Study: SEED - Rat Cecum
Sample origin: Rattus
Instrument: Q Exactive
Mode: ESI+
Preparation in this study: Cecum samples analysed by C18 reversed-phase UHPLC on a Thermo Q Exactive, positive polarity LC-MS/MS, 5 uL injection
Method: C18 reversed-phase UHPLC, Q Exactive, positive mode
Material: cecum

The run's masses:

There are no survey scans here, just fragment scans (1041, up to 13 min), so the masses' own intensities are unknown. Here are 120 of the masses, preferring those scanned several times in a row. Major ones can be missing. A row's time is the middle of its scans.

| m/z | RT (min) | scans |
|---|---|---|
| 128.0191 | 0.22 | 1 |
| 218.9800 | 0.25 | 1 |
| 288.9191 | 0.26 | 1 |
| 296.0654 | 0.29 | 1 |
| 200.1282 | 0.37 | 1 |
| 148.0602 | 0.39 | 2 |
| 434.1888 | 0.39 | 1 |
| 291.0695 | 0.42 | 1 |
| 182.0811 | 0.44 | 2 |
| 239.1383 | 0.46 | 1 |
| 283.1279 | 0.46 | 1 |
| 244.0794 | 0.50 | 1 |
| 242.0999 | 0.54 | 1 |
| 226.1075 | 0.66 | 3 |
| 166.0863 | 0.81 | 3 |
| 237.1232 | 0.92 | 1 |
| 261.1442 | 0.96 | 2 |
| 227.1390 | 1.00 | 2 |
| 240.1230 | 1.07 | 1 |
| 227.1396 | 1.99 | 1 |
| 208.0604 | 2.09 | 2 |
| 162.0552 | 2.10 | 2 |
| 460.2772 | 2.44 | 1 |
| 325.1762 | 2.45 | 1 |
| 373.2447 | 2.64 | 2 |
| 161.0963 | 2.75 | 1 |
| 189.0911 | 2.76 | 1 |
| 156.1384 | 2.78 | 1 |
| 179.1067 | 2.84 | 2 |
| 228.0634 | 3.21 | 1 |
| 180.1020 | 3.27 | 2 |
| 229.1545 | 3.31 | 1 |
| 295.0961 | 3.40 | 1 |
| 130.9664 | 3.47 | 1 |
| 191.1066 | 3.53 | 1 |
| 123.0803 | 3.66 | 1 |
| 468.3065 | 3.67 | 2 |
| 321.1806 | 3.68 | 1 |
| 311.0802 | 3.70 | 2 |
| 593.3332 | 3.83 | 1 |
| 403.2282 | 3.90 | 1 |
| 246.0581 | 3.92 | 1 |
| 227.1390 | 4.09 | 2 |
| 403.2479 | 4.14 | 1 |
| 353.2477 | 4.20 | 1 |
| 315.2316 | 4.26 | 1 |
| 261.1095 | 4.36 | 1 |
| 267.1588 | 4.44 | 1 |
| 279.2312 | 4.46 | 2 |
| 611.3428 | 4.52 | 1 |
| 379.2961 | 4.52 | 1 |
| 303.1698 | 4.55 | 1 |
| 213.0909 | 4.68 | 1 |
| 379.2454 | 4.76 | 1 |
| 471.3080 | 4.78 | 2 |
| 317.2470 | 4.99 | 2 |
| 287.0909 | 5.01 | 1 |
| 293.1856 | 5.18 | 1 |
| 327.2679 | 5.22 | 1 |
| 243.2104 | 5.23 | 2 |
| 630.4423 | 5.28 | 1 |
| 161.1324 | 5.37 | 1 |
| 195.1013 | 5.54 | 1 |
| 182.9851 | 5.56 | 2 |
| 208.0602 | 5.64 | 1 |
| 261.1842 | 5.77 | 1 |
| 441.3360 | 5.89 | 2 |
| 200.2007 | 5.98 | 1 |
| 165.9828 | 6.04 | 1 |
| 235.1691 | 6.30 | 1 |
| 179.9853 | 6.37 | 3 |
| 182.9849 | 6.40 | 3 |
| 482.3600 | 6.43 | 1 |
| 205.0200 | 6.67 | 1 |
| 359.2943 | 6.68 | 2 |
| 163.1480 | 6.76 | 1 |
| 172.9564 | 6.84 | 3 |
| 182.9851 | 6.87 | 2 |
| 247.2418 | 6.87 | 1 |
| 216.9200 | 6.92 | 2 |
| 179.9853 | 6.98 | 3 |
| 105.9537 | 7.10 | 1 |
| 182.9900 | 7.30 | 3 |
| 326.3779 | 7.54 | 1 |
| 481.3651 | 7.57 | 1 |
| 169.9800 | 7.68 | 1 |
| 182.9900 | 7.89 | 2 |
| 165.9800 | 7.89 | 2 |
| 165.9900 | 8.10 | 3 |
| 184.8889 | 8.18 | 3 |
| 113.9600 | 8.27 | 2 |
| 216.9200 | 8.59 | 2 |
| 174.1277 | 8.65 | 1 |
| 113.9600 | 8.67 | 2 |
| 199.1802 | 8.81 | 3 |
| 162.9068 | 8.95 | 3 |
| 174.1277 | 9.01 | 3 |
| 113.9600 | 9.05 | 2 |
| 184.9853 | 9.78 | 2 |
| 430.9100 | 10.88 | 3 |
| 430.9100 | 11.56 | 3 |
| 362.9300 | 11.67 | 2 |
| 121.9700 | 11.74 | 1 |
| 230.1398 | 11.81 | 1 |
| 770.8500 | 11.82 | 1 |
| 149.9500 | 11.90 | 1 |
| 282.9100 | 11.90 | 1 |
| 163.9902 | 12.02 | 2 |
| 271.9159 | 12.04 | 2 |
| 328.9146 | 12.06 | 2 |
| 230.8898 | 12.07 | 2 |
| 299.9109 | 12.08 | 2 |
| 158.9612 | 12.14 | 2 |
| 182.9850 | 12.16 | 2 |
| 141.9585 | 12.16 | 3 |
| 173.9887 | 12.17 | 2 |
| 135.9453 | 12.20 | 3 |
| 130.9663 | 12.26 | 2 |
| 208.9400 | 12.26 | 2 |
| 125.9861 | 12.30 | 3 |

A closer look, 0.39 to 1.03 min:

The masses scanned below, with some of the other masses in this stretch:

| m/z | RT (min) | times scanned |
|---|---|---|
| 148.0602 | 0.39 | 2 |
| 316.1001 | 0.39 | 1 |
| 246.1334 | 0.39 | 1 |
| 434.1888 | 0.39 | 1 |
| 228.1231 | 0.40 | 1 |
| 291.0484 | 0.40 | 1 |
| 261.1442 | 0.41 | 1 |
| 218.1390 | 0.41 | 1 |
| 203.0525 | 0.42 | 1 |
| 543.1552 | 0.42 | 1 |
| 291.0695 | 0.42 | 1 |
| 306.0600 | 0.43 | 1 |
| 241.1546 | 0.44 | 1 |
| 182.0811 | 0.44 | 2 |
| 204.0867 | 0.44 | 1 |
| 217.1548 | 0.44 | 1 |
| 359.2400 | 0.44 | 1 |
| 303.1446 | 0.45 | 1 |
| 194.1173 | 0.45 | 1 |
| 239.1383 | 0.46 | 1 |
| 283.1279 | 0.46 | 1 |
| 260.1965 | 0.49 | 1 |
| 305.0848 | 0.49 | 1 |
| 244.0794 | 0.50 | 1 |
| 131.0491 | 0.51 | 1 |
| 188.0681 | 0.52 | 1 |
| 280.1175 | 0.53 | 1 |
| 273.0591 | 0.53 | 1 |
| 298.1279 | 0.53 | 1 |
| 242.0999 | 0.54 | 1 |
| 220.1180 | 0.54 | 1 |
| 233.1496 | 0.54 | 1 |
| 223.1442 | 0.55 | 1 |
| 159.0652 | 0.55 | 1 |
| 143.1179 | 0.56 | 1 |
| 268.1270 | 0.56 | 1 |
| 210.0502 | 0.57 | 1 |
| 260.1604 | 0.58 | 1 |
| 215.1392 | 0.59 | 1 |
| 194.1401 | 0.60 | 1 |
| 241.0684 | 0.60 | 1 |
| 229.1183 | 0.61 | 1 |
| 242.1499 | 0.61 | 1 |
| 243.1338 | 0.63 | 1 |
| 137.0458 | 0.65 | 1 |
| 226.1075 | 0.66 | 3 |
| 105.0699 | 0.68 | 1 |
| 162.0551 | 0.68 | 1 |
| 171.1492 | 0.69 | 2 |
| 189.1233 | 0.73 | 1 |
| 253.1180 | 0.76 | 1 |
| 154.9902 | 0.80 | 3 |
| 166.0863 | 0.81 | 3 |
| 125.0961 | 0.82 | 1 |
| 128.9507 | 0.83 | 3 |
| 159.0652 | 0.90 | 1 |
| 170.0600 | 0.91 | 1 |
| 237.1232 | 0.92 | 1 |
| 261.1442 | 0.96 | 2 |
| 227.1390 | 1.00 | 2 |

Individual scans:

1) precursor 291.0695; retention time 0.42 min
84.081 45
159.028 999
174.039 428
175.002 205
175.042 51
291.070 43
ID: [M+Na]+ of C10H12N4O5, probably Inosine, O=c1nc[nH]c2c1ncn2C1OC(CO)C(O)C1O. Confidence 0.81.
Peaks:
84.081: C5H10N+
159.028: C5H4N4NaO+
174.039: C4H6N4O4+•
291.070: C10H12N4NaO5+ (precursor)
Structure candidates for C10H12N4O5 [M+Na]+, most likely first:
81% Inosine, O=c1nc[nH]c2c1ncn2C1OC(CO)C(O)C1O
19% other

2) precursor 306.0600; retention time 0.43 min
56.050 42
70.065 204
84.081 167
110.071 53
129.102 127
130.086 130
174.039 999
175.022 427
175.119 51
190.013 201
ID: Fragments with one fitting formula: 129.102 C6H13N2O+, 110.071 C5H8N3+, 84.081 C5H10N+, 70.065 C4H8N+. No confident formula. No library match.

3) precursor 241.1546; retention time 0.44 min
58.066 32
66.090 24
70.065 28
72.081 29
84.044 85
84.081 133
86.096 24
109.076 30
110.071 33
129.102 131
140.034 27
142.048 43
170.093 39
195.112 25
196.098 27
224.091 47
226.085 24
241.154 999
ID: Tentative composition C12H21N2O3+. This scan alone may not settle the call. Confidence 0.77.
Peaks:
58.066: C3H8N+
70.065: C4H8N+
72.081: C4H10N+
84.044: C4H6NO+
84.081: C5H10N+
86.096: C5H12N+
109.076: C6H9N2+
129.102: C6H13N2O+
140.034: C6H6NO3+
195.112: C10H15N2O2+
241.154: C12H21N2O3+ (precursor)

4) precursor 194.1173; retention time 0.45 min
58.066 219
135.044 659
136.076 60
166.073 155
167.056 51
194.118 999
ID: [M]+ of C11H16NO2; best candidate, uncertain: (4-carboxyphenyl)methyl-trimethylazanium, C[N+](C)(C)Cc1ccc(C(=O)O)cc1. Confidence 0.54.
Peaks:
58.066: C3H8N+
135.044: C8H7O2+
136.076: C8H10NO+
194.118: C11H16NO2+ (precursor)
Structure candidates for C11H16NO2 [M]+, most likely first:
54% (4-carboxyphenyl)methyl-trimethylazanium, C[N+](C)(C)Cc1ccc(C(=O)O)cc1
6% (3-carboxyphenyl)methyl-trimethylazanium, C[N+](C)(C)Cc1cccc(C(=O)O)c1
40% other

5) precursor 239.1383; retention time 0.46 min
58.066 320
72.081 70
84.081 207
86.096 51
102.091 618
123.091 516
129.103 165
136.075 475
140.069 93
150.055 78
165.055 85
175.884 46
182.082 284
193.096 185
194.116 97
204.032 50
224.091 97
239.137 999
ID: Mass differences fit C2H6O to 193.096. Fragments with one fitting formula: 136.075 C8H10NO+, 123.091 C7H11N2+, 102.091 C5H12NO+, 86.096 C5H12N+, 84.081 C5H10N+, 72.081 C4H10N+. Tentative formulas, best first: C12H19N2O3+, score 0.28. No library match.

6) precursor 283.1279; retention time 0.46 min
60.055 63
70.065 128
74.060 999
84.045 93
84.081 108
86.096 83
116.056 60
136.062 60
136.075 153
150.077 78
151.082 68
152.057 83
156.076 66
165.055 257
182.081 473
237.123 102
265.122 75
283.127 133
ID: Likely Thr-Tyr, CC(O)C(N)C(=O)NC(Cc1ccc(O)cc1)C(=O)O or a close isomer (C13H18N2O5, [M+H]+). Confidence 0.74.
Peaks:
70.065: C4H8N+
74.060: C3H8NO+
84.045: C4H6NO+
84.081: C5H10N+
86.096: C5H12N+
136.075: C8H10NO+
165.055: C9H9O3+
182.081: C9H12NO3+
237.123: C12H17N2O3+
283.127: C13H19N2O5+ (precursor)

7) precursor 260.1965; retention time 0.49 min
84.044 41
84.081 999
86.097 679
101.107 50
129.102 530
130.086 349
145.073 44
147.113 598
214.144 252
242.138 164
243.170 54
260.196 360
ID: Tentatively H-Lys-Leu-OH, CC(C)CC(NC(=O)C(N)CCCCN)C(=O)O or a related isomer (C12H25N3O3, [M+H]+). Confidence 0.66.
Peaks:
84.044: C4H6NO+
84.081: C5H10N+
86.097: C5H12N+
101.107: C5H13N2+
129.102: C6H13N2O+
130.086: C6H12NO2+
147.113: C6H15N2O2+
214.144: C11H20NO3+
243.170: C12H23N2O3+
260.196: C12H26N3O3+ (precursor)

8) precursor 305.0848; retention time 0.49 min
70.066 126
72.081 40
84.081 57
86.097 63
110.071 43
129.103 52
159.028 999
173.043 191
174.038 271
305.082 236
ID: Mass differences fit C5H8O4 to 173.043, C6H10O4 to 159.028. Fragments with one fitting formula: 86.097 C5H12N+, 84.081 C5H10N+, 70.066 C4H8N+. No confident formula. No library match.

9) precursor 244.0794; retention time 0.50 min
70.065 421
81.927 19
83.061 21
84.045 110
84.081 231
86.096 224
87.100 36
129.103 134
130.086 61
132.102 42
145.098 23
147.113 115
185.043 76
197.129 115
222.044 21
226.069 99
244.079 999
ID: C8H15NNaO6+; most likely C8H15NO6 as [M+Na]+. No structure assigned. This scan alone may not settle the call. Confidence 0.75.
Peaks:
70.065: C4H8N+
84.045: C4H6NO+
84.081: C5H10N+
86.096: C5H12N+
130.086: C6H12NO2+
132.102: C6H14NO2+
185.043: C6H10NaO5+
226.069: C8H13NNaO5+
244.079: C8H15NNaO6+ (precursor)
Structure candidates for C8H15NO6 [M+Na]+, most likely first:
11% N-Acetyl-D-Mannosamine, CC(=O)NC(C=O)C(O)C(O)C(O)CO
4% N-acetylglucosamine, CC(=O)NC1C(O)OC(CO)C(O)C1O
85% other

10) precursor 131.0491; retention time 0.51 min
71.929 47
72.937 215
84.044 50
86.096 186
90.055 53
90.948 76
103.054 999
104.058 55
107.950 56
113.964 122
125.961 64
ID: Mass differences fit CO to 103.054. Fragments with one fitting formula: 103.054 C8H7+. No confident formula. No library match.

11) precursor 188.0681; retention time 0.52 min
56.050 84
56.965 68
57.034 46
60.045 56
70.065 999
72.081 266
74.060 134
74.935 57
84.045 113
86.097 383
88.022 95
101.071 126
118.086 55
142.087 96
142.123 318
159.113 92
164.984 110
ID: Tentative composition C9H11NNaO2+. May be an in-source fragment. Confidence 0.63.
Peaks:
56.050: C3H6N+
57.034: C3H5O+
60.045: C2H6NO+
70.065: C4H8N+
74.060: C3H8NO+
84.045: C4H6NO+

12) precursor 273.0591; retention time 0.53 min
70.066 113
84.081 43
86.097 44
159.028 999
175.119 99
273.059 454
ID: C10H10N4NaO4+; most likely C10H10N4O4 as [M+Na]+. No structure assigned. Confidence 0.80.
Peaks:
70.066: C4H8N+
159.028: C5H4N4NaO+
273.059: C10H10N4NaO4+ (precursor)
Structure candidates for C10H10N4O4 [M+Na]+, most likely first:
9% O=c1[nH]cnc2c1ncn2C1OC(CO)C2OC21
3% O=c1[nH]cnc2c1ncn2C1OC(CO)=CC1O
88% other

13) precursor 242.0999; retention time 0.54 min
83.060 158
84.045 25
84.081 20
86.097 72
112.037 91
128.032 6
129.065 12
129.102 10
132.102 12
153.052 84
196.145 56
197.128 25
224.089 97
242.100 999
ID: [M+Na]+ of C9H17NO5, probably pantothenic acid, CC(C)(CO)C(O)C(=O)NCCC(=O)O. Confidence 0.88. Class: Organooxygen compounds.
Peaks:
84.045: C4H6NO+
84.081: C5H10N+
86.097: C5H12N+
112.037: C3H7NNaO2+
128.032: C3H7NNaO3+
132.102: C6H14NO2+
153.052: C6H10NaO3+
224.089: C9H15NNaO4+
242.100: C9H17NNaO5+ (precursor)
Structure candidates for C9H17NO5 [M+Na]+, most likely first:
88% pantothenic acid, CC(C)(CO)C(O)C(=O)NCCC(=O)O
12% other

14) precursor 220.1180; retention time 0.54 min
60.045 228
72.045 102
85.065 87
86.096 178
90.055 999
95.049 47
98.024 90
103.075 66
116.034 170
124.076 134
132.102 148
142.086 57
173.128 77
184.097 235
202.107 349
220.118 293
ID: Elutes with scan 13, and together they fit one molecule, C9H17NO5, as [M+Na]+ there and [M+H]+ here. Level 2: pantothenic acid | C9H17NO5 | [M+H]+ | CC(C)(CO)C(O)C(=O)NCCC(=O)O.
Peaks:
72.045: C3H6NO+
85.065: C5H9O+
86.096: C5H12N+
90.055: C3H8NO2+
95.049: C6H7O+
98.024: C4H4NO2+
103.075: C5H11O2+ (*C(O)C(C)(C)CO)
116.034: C4H6NO3+ (*C(=O)NCCC(=O)O)
124.076: C7H10NO+
142.086: C7H12NO2+
184.097: C9H14NO3+
202.107: C9H16NO4+
220.118: C9H18NO5+ (precursor)

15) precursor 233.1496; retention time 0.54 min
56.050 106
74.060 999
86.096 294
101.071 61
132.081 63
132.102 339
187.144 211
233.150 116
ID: C10H21N2O4+; most likely C10H20N2O4 as [M+H]+. No structure assigned. Confidence 0.99.
Peaks:
56.050: C3H6N+
74.060: C3H8NO+
86.096: C5H12N+
101.071: C4H9N2O+
132.081: C9H10N+
132.102: C6H14NO2+
187.144: C9H19N2O2+
233.150: C10H21N2O4+ (precursor)

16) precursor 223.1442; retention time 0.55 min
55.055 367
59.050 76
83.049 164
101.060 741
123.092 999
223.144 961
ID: Tentative composition C12H19N2O2+. Confidence 0.84.
Peaks:
55.055: C4H7+
59.050: C3H7O+
83.049: C5H7O+
101.060: C5H9O2+
123.092: C7H11N2+
223.144: C12H19N2O2+ (precursor)

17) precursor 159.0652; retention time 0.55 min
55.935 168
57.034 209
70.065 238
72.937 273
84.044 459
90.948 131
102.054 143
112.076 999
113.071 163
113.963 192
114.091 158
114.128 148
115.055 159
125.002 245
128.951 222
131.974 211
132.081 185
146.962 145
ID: Fragments with one fitting formula: 113.071 C5H9N2O+, 102.054 C4H8NO2+, 84.044 C4H6NO+, 57.034 C3H5O+. No confident formula. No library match.

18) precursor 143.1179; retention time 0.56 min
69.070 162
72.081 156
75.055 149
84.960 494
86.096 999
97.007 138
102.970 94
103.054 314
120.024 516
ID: C7H15N2O+; most likely C7H14N2O as [M+H]+. No structure assigned. Confidence 0.86.
Peaks:
69.070: C5H9+
72.081: C4H10N+
75.055: C2H7N2O+
86.096: C5H12N+
Structure candidates for C7H14N2O [M+H]+, most likely first:
11% 2-amino-N-cyclopentylacetamide, NCC(=O)NC1CCCC1
89% other

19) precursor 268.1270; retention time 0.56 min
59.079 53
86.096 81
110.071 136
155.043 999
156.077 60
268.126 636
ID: C10H19N3NaO4+; most likely C10H19N3O4 as [M+Na]+. No structure assigned. Confidence 0.75. Class: Carboxylic acids and derivatives.
Peaks:
86.096: C5H12N+
110.071: C5H8N3+
155.043: C4H8N2NaO3+
156.077: C6H10N3O2+
268.126: C10H19N3NaO4+ (precursor)

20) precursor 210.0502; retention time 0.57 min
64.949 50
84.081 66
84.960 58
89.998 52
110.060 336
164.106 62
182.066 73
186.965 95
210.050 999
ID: Fragments with one fitting formula: 110.060 C6H8NO+. No confident formula. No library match.

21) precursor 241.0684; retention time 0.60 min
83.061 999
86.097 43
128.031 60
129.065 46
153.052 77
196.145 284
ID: Tentative composition C9H14NaO6+. This scan alone may not settle the call. Much of the strong signal is not assigned to this ion.

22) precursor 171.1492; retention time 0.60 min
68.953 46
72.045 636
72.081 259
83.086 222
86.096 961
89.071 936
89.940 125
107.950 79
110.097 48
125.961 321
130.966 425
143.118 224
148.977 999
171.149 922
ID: Tentative composition C9H19N2O+. Confidence 0.86.
Peaks:
72.045: C3H6NO+
72.081: C4H10N+
83.086: C6H11+
86.096: C5H12N+
89.071: C3H9N2O+
143.118: C7H15N2O+
171.149: C9H19N2O+ (precursor)

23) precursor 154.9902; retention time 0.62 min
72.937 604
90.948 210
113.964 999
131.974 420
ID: Reads as inorganic or metal-containing ion. Confidence 0.80.

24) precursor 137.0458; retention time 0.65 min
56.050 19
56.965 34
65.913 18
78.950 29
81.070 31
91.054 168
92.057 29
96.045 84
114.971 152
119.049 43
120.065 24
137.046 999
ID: Ion formula C5H5N4O+; adduct and structure open. This scan alone may not settle the call.

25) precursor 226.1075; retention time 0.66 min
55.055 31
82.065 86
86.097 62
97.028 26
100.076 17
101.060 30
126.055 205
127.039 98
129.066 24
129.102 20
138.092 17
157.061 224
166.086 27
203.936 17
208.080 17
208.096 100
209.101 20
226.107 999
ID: Ion formula C11H16NO4+; adduct and structure open. Confidence 0.98.
Peaks:
55.055: C4H7+
82.065: C5H8N+
86.097: C5H12N+
97.028: C5H5O2+
100.076: C5H10NO+
101.060: C5H9O2+
126.055: C6H8NO2+
127.039: C6H7O3+
138.092: C8H12NO+
166.086: C9H12NO2+
208.096: C11H14NO3+
226.107: C11H16NO4+ (precursor)

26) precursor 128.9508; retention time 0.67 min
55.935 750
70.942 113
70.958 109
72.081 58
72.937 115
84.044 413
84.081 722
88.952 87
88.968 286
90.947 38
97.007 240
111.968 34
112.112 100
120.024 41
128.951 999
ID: Reads as inorganic or metal-containing ion. Confidence 0.80.

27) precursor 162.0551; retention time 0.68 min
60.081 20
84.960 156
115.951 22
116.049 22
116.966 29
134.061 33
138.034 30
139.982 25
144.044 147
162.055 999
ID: Tentative composition C9H8NO2+.

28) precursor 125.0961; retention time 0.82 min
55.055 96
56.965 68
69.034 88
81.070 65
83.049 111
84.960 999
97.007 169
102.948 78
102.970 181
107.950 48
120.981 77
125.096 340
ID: C8H13O+; most likely C8H12O as [M+H]+. No structure assigned. Much of the strong signal is not assigned to this ion.

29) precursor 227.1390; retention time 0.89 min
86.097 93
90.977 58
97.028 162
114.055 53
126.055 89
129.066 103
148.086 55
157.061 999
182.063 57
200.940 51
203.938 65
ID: [M+H]+ of C11H18N2O3; best candidate, uncertain: pentobarbital, CCCC(C)C1(CC)C(=O)NC(=O)NC1=O. Confidence 0.60.
Peaks:
86.097: C5H12N+
97.028: C5H5O2+
114.055: C5H8NO2+
126.055: C6H8NO2+
129.066: C5H9N2O2+
157.061: C6H9N2O3+
Structure candidates for C11H18N2O3 [M+H]+, most likely first:
60% pentobarbital, CCCC(C)C1(CC)C(=O)NC(=O)NC1=O
14% Amobarbital, CCC1(CCC(C)C)C(=O)N=C(O)NC1=O
8% 5-ethyl-5-pentan-3-yl-1,3-diazinane-2,4,6-trione, CCC(CC)C1(CC)C(=O)NC(=O)NC1=O
18% other

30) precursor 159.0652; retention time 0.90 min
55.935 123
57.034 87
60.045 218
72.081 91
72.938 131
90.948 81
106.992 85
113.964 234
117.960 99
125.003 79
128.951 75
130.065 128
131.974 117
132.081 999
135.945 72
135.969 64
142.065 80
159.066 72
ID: Tentative composition C7H11O4+. This spectrum alone may not be enough to confirm it.

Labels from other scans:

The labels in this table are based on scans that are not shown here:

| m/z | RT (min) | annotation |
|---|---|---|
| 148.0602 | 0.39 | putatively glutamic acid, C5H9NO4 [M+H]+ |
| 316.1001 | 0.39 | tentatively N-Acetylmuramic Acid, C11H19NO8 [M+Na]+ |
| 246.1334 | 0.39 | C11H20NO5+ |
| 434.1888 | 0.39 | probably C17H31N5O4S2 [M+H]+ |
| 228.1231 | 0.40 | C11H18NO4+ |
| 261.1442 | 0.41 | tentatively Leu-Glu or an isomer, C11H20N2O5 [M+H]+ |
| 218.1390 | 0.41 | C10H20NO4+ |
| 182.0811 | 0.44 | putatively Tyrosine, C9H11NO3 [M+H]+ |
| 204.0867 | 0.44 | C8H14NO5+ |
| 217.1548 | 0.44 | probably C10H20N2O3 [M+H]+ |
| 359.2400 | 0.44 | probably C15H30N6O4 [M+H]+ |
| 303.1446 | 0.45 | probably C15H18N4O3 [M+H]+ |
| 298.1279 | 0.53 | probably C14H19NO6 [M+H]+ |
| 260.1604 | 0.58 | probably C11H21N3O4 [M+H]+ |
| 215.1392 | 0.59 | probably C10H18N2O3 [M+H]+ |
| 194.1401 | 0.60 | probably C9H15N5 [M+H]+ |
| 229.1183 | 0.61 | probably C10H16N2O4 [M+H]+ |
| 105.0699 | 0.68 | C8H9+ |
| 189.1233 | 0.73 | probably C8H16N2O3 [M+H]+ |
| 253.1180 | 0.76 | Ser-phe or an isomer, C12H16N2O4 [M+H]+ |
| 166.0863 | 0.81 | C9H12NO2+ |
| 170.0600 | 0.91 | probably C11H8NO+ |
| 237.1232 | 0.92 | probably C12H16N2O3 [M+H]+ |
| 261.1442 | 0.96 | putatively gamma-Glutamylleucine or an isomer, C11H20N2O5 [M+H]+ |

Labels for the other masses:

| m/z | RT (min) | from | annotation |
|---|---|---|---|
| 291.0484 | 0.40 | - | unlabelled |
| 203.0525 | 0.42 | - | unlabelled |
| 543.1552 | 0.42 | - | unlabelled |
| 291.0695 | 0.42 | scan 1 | likely Inosine, C10H12N4O5 [M+Na]+ |
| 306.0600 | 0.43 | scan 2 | unlabelled |
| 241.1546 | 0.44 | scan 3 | tentatively C12H21N2O3+ |
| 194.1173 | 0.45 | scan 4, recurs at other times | tentatively (4-carboxyphenyl)methyl-trimethylazanium, C11H16NO2 [M]+, usually a lab contaminant (perhaps background, or a peak's tail) |
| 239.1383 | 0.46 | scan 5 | unlabelled |
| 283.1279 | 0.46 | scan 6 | likely Thr-Tyr or an isomer, C13H18N2O5 [M+H]+ |
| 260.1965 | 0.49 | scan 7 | tentatively H-Lys-Leu-OH or an isomer, C12H25N3O3 [M+H]+ |
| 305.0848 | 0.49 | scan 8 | unlabelled |
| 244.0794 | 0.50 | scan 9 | probably C8H15NO6 [M+Na]+ |
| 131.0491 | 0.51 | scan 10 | unlabelled |
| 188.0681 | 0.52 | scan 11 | tentatively C9H11NNaO2+ |
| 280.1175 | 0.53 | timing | probably [M+H-H2O]+ of the molecule that gives 298.1279 (C14H19NO6) |
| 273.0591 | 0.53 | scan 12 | probably C10H10N4O4 [M+Na]+ |
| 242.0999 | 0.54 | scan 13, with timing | probably [M+Na]+ of the molecule that gives 220.1180 (putatively pantothenic acid) |
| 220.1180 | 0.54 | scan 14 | putatively pantothenic acid, C9H17NO5 [M+H]+ |
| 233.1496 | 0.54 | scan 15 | probably C10H20N2O4 [M+H]+ |
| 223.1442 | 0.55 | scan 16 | tentatively C12H19N2O2+ |
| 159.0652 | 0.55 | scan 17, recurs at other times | unlabelled (perhaps background, or a peak's tail) |
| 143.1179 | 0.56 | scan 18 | probably C7H14N2O [M+H]+ |
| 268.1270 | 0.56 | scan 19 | probably C10H19N3O4 [M+Na]+ |
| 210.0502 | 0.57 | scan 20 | unlabelled |
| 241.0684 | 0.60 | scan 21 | tentatively C9H14NaO6+ (the spectrum may be mixed) |
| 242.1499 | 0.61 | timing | probably [M+H-H2O]+ of the molecule that gives 260.1604 (C11H21N3O4) |
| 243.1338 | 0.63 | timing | probably [M+H-NH3]+ of the molecule that gives 260.1604 (C11H21N3O4) |
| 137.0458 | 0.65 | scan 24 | probably C5H5N4O+ |
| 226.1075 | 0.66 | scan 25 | C11H16NO4+ |
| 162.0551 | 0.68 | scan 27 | tentatively C9H8NO2+ |
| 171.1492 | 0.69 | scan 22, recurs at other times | tentatively C9H19N2O+ (perhaps background, or a peak's tail) |
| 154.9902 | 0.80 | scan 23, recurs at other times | probably an inorganic or metal-containing ion (perhaps background, or a peak's tail) |
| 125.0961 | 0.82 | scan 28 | probably C8H12O [M+H]+ (the spectrum may be mixed) |
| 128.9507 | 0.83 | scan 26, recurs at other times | probably an inorganic or metal-containing ion (perhaps background, or a peak's tail) |
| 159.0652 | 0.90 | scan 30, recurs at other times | tentatively C7H11O4+ (perhaps background, or a peak's tail) |
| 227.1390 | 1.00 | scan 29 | tentatively pentobarbital, C11H18N2O3 [M+H]+ |

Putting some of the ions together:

- At 0.53 min, 2 masses probably come from one molecule, C14H19NO6: 298.1279 [M+H]+ and 280.1175 [M+H-H2O]+.
- At 0.54 min, 2 masses probably come from one molecule, putatively pantothenic acid (C9H17NO5): 220.1180 [M+H]+ and 242.0999 [M+Na]+.
- At 0.58 min, 3 masses probably come from one molecule, C11H21N3O4: 260.1604 [M+H]+, 242.1499 [M+H-H2O]+ and 243.1338 [M+H-NH3]+.